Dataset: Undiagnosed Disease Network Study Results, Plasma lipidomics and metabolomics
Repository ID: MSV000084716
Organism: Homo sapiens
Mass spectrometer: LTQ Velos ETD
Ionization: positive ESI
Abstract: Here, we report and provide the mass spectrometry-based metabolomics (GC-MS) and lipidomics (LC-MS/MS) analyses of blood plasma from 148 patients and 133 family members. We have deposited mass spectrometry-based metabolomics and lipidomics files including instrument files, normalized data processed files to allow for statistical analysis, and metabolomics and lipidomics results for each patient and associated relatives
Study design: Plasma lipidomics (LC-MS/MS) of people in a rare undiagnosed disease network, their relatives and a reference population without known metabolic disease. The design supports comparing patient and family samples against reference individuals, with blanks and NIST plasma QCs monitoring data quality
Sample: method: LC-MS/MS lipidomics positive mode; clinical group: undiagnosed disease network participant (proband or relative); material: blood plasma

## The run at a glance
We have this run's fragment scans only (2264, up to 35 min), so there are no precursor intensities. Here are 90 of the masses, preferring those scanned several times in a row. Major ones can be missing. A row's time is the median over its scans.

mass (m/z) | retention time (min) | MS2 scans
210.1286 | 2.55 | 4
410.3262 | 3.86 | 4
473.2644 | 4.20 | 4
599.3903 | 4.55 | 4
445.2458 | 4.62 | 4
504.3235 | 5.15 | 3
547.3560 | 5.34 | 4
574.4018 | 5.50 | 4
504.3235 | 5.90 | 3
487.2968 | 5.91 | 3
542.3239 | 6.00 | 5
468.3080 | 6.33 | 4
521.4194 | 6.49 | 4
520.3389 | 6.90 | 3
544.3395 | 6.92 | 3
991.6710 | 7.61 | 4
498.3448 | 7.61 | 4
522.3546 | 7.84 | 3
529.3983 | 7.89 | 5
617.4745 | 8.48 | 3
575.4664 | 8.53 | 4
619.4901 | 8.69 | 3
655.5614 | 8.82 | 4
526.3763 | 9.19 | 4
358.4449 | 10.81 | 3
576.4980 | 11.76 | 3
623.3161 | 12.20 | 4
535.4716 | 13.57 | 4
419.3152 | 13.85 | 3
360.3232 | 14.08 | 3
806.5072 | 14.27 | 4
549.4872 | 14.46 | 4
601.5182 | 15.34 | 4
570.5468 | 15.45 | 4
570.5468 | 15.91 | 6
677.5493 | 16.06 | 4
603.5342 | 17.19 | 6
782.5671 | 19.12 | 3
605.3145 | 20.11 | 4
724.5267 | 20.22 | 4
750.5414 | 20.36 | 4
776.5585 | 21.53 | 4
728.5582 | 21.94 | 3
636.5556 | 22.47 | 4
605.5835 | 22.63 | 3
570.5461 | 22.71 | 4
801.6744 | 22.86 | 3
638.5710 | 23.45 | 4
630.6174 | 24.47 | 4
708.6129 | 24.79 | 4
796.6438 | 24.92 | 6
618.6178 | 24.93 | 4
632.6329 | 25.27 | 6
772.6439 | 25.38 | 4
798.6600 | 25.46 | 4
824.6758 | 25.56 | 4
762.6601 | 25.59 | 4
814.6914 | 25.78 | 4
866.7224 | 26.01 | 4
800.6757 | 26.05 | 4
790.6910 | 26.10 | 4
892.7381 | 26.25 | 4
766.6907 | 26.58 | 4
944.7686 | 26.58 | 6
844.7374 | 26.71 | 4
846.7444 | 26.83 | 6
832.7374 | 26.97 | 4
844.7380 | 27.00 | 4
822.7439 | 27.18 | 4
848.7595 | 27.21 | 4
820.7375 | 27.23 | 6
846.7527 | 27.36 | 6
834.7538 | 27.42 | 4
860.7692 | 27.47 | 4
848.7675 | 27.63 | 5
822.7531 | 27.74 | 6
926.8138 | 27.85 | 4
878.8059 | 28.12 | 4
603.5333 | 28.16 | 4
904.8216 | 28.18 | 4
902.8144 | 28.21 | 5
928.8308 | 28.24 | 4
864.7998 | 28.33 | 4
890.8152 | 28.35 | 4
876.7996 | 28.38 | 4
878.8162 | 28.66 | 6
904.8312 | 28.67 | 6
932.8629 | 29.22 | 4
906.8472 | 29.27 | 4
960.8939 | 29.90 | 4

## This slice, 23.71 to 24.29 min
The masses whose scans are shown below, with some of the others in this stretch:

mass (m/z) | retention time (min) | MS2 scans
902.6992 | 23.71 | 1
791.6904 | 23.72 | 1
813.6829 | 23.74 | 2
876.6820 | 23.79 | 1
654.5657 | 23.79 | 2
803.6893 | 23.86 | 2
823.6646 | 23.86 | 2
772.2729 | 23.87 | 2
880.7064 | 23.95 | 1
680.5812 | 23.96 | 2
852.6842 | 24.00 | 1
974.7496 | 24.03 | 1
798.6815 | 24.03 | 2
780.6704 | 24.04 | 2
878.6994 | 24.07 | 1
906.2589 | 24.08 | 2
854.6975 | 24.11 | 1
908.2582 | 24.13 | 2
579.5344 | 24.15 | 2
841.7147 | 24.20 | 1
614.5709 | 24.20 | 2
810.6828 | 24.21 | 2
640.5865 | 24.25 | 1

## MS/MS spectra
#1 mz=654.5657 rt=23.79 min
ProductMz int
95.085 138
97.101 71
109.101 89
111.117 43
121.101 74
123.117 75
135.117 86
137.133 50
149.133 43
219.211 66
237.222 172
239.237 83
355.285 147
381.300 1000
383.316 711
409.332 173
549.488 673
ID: Best ion formula, uncertain: C39H76NO6+.
Peak formulas, by exact mass:
- 549.488 = C35H65O4+
- 409.332 = C25H45O4+
- 383.316 = C23H43O4+
- 381.300 = C23H41O4+
- 355.285 = C21H39O4+
- 239.237 = C16H31O+
- 237.222 = C16H29O+
- 219.211 = C16H27+
- 149.133 = C11H17+
- 137.133 = C10H17+
- 135.117 = C10H15+
- 123.117 = C9H15+
- 121.101 = C9H13+
- 111.117 = C8H15+
- 109.101 = C8H13+
- 97.101 = C7H13+
- 95.085 = C7H11+

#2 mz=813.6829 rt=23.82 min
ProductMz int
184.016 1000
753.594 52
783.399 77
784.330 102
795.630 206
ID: Best ion formula, uncertain: C47H94N2O6P+. Estimated probability 0.56.
Peak formulas, by exact mass:
- 184.016 = C7H7NO3P+

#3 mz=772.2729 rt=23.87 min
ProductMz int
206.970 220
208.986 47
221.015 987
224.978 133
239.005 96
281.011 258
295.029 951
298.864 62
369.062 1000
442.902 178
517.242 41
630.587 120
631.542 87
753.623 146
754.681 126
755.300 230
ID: Reads as siloxane background ion. This scan alone may not settle the call. Estimated probability 0.93.

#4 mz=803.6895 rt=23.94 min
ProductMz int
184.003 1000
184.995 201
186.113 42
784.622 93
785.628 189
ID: Best ion formula, uncertain: C46H94N2O6P+. The selected precursor is its M+2 isotope peak.

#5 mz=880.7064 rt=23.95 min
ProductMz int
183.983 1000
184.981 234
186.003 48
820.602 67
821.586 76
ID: Best ion formula, uncertain: C52H97NO7P+. The selected precursor is its M+2 isotope peak.

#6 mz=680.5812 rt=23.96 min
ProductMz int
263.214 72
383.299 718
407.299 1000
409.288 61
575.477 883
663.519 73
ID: Best ion formula, uncertain: C41H78NO6+. This scan alone may not settle the call. Much of the strong signal is not assigned to this ion.

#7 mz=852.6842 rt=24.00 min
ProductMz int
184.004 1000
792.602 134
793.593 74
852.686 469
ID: Likely the lipid PC O-42:4 (C50H94NO7P, [M+H]+). This scan alone may not settle the call. Estimated probability 0.75.
Peak formulas, by exact mass:
- 852.686 = precursor
- 792.602 = C47H85O7P+•

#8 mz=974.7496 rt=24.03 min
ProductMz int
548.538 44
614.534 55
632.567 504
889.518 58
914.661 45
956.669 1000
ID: Best ion formula, uncertain: C54H104NO13+. This scan alone may not settle the call. Much of the strong signal is not assigned to this ion.

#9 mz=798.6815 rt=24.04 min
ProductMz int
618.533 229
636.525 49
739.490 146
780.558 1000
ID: Composition C47H92NO8+; not identified further. This scan alone may not settle the call.

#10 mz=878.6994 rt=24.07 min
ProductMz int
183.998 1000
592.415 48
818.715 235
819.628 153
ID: Best ion formula, uncertain: C52H97NO7P+. This scan alone may not settle the call. Much of the strong signal is not assigned to this ion.

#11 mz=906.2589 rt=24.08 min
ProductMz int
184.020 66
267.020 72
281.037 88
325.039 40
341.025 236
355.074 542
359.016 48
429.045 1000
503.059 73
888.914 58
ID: Reads as siloxane background ion. This scan alone may not settle the call. Estimated probability 0.93.

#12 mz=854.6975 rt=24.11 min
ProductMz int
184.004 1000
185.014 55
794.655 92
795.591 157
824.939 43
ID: Best ion formula, uncertain: C50H97NO7P+. This scan alone may not settle the call.

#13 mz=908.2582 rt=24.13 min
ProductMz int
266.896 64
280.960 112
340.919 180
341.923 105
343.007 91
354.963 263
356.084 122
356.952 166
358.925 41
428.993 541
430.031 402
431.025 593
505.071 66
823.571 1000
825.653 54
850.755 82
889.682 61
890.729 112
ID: Reads as siloxane background ion. This scan alone may not settle the call. Estimated probability 0.93.

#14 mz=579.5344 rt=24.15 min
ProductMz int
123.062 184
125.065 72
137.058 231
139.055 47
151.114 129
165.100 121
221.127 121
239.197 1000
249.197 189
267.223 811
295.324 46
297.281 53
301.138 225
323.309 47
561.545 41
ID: Composition C37H71O4+; not identified further. This scan alone may not settle the call. Much of the strong signal is not assigned to this ion.

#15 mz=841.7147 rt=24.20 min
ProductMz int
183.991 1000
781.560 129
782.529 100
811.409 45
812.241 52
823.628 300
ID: Best ion formula, uncertain: C49H98N2O6P+. This scan alone may not settle the call.

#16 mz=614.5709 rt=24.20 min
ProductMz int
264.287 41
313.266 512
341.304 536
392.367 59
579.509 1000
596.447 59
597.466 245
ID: Best ion formula, uncertain: C37H76NO5+. This scan alone may not settle the call. Much of the strong signal is not assigned to this ion.

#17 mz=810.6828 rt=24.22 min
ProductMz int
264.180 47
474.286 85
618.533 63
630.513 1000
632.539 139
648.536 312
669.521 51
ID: Composition C48H92NO8+; not identified further. This scan alone may not settle the call. Much of the strong signal is not assigned to this ion.

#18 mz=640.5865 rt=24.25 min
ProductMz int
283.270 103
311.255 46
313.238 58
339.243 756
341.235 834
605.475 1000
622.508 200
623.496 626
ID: Best ion formula, uncertain: C39H78NO5+. This scan alone may not settle the call. Much of the strong signal is not assigned to this ion.

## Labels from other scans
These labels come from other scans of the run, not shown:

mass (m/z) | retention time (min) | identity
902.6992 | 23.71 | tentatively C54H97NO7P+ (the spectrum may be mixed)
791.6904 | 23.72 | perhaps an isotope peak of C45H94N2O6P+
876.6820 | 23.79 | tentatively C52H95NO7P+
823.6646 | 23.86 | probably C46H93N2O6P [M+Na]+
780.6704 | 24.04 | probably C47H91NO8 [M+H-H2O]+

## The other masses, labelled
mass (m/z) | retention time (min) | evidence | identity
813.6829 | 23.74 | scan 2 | tentatively C47H94N2O6P+
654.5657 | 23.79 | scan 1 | tentatively C39H76NO6+
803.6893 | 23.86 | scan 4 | perhaps an isotope peak of C46H94N2O6P+
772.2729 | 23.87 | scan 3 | probably a siloxane background ion
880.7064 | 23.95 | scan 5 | perhaps an isotope peak of C52H97NO7P+
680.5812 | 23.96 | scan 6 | tentatively C41H78NO6+ (the spectrum may be mixed)
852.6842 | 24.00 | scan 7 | likely PC O-42:4, C50H94NO7P [M+H]+
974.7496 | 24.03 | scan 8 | tentatively C54H104NO13+ (the spectrum may be mixed)
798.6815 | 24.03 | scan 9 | probably C47H92NO8+
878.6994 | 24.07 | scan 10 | tentatively C52H97NO7P+ (the spectrum may be mixed)
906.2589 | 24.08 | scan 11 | probably a siloxane background ion
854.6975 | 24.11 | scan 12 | tentatively C50H97NO7P+
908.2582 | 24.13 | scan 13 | probably a siloxane background ion
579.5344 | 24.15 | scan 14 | probably C37H71O4+ (the spectrum may be mixed)
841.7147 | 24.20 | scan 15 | tentatively C49H98N2O6P+
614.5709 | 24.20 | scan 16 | tentatively C37H76NO5+ (the spectrum may be mixed)
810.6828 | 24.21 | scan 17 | probably C48H92NO8+ (the spectrum may be mixed)
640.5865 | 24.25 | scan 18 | tentatively C39H78NO5+ (the spectrum may be mixed)